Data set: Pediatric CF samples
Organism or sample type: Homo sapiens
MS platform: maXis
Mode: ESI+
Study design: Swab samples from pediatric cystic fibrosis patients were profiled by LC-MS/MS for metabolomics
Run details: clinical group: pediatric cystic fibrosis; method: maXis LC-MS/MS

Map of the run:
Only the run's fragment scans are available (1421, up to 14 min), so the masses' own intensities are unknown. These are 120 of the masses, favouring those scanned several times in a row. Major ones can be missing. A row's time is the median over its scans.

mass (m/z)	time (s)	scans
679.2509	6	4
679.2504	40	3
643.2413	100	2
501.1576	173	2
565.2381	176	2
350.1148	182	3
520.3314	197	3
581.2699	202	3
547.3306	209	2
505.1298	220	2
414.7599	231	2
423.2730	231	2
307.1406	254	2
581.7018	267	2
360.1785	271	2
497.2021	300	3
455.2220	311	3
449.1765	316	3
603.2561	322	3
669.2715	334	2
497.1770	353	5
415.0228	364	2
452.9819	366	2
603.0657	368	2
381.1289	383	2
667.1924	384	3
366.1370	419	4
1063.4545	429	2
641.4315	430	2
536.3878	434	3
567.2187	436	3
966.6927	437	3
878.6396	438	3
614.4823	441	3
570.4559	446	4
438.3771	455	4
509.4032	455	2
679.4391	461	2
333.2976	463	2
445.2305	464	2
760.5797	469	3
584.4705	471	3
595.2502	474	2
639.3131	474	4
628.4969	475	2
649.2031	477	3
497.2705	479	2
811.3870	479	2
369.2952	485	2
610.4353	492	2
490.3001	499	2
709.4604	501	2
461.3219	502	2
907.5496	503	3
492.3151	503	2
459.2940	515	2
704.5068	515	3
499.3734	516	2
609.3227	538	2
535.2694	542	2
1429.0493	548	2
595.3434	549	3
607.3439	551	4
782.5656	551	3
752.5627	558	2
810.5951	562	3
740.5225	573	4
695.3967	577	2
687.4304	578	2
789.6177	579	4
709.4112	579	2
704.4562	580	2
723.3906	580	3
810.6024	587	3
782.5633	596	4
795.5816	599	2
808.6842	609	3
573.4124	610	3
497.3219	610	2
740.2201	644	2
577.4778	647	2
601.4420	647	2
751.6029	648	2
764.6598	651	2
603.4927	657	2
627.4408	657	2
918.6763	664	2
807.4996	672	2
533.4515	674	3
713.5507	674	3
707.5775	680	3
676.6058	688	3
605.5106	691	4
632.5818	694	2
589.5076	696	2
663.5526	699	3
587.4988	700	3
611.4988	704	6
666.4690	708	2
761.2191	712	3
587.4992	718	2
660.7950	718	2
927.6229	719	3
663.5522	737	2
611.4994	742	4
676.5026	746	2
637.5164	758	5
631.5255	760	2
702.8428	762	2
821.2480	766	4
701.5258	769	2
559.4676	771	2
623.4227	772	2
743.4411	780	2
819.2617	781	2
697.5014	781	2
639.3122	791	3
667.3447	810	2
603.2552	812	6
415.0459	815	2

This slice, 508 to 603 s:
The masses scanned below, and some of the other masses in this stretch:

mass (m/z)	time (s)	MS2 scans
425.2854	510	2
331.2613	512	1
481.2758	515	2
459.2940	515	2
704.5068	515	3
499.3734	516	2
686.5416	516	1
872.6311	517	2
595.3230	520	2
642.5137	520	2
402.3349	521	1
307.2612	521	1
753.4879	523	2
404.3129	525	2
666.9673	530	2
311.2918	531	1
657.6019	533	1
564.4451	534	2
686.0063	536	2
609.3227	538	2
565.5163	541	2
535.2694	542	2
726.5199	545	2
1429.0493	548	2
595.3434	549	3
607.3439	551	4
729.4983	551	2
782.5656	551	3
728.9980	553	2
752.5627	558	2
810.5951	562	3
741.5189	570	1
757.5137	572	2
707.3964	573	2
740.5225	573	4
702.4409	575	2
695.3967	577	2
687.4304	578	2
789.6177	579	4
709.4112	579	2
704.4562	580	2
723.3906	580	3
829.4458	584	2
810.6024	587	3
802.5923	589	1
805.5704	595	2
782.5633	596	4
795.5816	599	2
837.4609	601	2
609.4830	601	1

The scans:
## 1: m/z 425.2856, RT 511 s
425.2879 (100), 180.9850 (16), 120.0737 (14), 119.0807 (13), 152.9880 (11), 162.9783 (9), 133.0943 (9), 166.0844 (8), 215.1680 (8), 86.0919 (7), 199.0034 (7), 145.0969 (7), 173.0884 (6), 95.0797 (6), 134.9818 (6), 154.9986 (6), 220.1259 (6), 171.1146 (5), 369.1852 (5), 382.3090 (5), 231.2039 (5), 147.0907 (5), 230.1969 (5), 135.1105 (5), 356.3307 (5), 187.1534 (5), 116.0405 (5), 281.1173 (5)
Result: Ion formula probably C22H42NaO6+. This scan alone may not settle the call.

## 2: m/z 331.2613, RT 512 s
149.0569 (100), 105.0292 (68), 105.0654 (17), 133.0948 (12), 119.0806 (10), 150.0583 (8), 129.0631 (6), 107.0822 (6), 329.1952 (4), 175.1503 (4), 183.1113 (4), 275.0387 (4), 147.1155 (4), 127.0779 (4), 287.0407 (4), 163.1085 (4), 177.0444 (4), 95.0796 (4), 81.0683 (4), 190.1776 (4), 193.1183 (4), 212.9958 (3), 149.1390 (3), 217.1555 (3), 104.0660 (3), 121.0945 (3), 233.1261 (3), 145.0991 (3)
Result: Fragments with one fitting formula: 119.0806 C4H11N2O2+, 105.0654 C3H9N2O2+. No confident formula. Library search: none.

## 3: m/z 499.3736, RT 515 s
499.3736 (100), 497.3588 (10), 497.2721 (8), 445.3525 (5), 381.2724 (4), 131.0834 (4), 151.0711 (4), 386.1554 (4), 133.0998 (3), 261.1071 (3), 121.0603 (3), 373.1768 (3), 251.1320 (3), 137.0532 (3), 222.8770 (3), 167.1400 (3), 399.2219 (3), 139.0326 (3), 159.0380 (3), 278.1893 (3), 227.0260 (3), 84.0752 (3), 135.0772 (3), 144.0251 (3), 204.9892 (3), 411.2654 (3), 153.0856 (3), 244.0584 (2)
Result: Ion formula probably C30H52NaO4+. This scan alone may not settle the call.

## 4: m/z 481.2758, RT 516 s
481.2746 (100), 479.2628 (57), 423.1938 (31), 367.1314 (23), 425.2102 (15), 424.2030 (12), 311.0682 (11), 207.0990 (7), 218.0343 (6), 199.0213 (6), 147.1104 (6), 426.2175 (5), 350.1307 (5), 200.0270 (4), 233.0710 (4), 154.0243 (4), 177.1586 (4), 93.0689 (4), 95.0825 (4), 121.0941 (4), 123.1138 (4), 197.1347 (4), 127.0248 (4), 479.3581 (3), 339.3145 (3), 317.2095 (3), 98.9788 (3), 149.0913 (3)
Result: Ion formula probably C24H42NaO8+. Another ion of the same compound would help confirm this.

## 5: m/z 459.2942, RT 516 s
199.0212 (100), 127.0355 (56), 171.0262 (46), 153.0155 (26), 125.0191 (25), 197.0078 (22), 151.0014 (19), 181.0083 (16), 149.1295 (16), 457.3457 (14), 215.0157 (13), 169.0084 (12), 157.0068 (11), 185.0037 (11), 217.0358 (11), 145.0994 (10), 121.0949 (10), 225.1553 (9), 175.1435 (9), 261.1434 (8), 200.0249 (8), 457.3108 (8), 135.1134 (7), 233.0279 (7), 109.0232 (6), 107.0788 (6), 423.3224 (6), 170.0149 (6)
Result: Composition C24H43O8+; not identified further. This scan alone may not settle the call. Much of the strong signal is not assigned to this ion.

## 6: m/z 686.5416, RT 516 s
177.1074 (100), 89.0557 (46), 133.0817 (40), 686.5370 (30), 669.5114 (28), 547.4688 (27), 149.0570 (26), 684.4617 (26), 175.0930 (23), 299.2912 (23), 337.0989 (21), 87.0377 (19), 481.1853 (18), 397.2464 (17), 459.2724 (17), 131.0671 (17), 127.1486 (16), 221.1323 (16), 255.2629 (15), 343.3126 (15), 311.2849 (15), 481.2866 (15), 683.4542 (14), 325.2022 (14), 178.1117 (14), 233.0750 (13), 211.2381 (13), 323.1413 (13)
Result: Ion formula probably C35H76NO11+. This scan alone may not settle the call. Much of the strong signal is not assigned to this ion.

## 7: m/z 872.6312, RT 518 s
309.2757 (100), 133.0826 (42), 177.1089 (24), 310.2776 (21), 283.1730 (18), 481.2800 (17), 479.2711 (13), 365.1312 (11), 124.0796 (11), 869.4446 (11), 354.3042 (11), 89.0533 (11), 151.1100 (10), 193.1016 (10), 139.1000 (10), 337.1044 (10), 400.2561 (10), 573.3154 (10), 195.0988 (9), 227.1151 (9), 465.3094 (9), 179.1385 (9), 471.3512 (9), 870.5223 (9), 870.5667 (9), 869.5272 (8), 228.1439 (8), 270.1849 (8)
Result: Ion formula probably C44H90NO15+. This scan alone may not settle the call. Much of the strong signal is not assigned to this ion.

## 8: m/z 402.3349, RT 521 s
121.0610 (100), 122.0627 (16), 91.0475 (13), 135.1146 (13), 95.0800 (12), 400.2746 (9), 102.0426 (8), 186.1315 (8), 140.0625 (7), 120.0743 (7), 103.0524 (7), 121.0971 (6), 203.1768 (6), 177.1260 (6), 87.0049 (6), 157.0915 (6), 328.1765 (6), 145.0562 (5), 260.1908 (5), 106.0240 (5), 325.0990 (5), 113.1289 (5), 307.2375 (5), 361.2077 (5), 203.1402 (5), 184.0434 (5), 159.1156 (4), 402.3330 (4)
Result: Ion formula probably C26H44NO2+. Much of the strong signal is not assigned to this ion.

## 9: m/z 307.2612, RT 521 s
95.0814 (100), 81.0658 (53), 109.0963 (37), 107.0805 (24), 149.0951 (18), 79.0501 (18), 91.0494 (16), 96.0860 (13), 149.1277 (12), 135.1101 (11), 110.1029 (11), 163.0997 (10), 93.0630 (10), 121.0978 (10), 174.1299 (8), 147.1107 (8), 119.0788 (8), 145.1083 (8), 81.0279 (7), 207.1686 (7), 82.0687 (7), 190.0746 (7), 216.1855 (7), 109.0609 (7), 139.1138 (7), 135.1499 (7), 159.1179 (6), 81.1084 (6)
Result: Ion formula probably C20H35O2+. Much of the strong signal is not assigned to this ion.

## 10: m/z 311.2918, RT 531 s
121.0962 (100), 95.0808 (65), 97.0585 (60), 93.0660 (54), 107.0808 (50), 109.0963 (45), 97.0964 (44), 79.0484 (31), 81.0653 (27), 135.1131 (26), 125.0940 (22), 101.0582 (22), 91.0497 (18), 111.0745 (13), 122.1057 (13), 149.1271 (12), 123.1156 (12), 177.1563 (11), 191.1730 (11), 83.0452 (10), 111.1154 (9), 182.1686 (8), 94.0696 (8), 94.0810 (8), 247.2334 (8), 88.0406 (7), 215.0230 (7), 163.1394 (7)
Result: Ion formula probably C20H39O2+. Possibly formed in the source. Much of the strong signal is not assigned to this ion.

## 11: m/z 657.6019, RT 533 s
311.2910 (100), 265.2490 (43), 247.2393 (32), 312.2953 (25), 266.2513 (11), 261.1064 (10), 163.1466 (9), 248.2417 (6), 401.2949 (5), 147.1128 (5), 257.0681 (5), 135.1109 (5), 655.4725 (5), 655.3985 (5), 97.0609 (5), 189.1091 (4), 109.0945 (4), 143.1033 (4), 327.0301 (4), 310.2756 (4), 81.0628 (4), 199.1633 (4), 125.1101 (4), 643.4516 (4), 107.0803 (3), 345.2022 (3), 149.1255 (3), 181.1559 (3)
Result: Ion formula probably C40H81O6+. Another ion of the same compound would help confirm this. Much of the strong signal is not assigned to this ion.

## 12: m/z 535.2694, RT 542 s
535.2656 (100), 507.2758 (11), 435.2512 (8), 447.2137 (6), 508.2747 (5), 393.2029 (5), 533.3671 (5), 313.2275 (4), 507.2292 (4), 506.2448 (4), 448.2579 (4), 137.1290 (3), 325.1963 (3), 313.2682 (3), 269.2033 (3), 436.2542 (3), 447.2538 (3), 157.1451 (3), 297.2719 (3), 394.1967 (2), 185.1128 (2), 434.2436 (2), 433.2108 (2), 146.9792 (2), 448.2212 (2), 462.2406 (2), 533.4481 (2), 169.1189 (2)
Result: Mass differences fit CO to 507.2758. No confident formula. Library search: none.

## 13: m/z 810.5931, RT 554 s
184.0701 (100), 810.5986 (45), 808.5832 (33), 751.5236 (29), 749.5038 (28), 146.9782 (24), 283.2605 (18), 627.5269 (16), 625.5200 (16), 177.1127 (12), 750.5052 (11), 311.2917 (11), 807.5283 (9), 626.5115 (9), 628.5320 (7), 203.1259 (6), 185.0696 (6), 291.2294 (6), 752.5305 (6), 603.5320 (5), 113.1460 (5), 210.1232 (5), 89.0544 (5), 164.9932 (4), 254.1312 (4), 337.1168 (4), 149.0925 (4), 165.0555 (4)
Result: Composition C46H85NO8P+; not identified further. This scan alone may not settle the call.

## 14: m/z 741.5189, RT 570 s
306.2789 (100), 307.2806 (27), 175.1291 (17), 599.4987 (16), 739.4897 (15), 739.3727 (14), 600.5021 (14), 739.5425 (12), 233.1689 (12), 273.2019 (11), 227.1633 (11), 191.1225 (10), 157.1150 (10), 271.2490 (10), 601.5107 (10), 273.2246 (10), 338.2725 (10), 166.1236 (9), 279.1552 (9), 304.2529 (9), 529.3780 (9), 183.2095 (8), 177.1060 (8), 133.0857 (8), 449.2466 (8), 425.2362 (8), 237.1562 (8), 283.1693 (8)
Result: Mass differences fit C2H8NO4P to 600.5021. Fragments with one fitting formula: 133.0857 C6H13O3+. No confident formula. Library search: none.

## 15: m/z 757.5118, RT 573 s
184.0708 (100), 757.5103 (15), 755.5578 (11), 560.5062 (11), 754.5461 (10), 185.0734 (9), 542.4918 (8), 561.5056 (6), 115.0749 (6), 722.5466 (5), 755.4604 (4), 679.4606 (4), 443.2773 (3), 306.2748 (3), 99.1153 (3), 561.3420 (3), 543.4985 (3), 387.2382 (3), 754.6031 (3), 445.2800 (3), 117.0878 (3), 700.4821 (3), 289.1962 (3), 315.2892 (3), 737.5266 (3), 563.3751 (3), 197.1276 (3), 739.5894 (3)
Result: Ion formula probably C40H74N2O9P+.

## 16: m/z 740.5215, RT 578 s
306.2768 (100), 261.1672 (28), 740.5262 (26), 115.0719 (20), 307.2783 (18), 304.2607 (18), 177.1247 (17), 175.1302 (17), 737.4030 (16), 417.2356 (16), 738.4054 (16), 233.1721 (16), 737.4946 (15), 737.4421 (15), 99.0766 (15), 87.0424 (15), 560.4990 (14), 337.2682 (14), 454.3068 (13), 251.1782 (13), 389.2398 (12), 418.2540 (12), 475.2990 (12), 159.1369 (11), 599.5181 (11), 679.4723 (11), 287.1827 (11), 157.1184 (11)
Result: Ion formula probably C41H75NO8P+. This scan alone may not settle the call.

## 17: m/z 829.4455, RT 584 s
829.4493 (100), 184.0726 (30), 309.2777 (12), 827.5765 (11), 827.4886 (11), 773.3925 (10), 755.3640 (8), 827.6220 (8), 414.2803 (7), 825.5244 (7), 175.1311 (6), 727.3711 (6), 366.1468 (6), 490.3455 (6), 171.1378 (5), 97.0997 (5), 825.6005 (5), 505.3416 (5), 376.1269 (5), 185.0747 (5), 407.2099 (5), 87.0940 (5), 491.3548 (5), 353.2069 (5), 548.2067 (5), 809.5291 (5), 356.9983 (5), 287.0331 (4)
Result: Mass differences fit C12H20O10 to 505.3416. Fragments with one fitting formula: 171.1378 C10H19O2+. No confident formula. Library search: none.

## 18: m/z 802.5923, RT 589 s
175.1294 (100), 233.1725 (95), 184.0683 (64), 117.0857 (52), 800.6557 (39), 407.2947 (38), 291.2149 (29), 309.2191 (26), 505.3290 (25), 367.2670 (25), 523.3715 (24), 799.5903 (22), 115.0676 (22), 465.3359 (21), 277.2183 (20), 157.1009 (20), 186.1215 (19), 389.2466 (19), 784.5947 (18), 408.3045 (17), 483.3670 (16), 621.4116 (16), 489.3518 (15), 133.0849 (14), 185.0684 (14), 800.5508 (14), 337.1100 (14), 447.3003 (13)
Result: Ion formula probably C44H85NO9P+.

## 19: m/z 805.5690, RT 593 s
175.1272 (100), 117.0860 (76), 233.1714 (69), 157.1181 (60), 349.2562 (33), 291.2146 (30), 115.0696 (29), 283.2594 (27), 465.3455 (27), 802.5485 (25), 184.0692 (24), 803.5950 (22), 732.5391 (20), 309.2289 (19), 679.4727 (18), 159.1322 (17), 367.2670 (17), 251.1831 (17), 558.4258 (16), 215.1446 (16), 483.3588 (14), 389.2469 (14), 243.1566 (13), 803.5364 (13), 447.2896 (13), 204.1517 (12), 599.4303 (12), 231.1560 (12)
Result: Ion formula probably C42H82N2O10P+.

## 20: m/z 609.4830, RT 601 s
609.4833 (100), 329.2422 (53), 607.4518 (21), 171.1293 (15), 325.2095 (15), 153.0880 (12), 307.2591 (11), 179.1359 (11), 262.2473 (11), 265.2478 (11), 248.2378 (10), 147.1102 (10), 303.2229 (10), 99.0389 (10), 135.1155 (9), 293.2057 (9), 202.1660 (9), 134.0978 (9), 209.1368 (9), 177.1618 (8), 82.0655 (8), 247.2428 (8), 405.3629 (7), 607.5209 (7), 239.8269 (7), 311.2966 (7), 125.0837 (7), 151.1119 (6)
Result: Fragments with one fitting formula: 151.1119 C10H15O+, 82.0655 C5H8N+. No confident formula. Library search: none.

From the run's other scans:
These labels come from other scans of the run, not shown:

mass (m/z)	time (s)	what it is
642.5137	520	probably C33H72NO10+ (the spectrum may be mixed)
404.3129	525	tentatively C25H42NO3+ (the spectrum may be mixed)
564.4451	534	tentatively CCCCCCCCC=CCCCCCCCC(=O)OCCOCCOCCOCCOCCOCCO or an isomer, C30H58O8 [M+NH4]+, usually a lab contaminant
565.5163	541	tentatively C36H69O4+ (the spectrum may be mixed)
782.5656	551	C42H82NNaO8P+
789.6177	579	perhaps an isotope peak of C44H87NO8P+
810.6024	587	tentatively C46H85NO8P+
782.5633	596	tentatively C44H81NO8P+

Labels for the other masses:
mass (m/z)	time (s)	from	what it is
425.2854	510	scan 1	tentatively C22H42NaO6+
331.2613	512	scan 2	not assigned
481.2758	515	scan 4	tentatively C24H42NaO8+
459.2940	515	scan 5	probably C24H43O8+ (the spectrum may be mixed)
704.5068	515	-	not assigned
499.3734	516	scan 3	tentatively C30H52NaO4+
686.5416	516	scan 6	tentatively C35H76NO11+ (the spectrum may be mixed)
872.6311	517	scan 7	tentatively C44H90NO15+ (the spectrum may be mixed)
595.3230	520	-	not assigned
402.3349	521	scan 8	tentatively C26H44NO2+ (the spectrum may be mixed)
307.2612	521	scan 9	tentatively C20H35O2+ (the spectrum may be mixed)
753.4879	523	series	likely a PEG-type polymer or detergent, in a series with steps of C2H4O
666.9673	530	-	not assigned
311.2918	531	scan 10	tentatively C20H39O2+ (the spectrum may be mixed)
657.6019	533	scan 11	tentatively C40H81O6+ (the spectrum may be mixed)
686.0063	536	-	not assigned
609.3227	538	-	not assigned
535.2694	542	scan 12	not assigned
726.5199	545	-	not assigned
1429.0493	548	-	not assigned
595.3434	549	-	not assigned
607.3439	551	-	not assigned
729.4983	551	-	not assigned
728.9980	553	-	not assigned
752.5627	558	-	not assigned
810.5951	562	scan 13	probably C46H85NO8P+
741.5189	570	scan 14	not assigned
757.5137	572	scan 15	tentatively C40H74N2O9P+
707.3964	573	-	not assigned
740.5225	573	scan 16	tentatively C41H75NO8P+
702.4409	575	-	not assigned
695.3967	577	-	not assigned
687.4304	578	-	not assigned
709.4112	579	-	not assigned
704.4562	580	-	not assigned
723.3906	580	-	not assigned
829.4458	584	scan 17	not assigned
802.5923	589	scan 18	tentatively C44H85NO9P+
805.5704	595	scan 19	tentatively C42H82N2O10P+
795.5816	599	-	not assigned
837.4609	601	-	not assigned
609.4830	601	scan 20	not assigned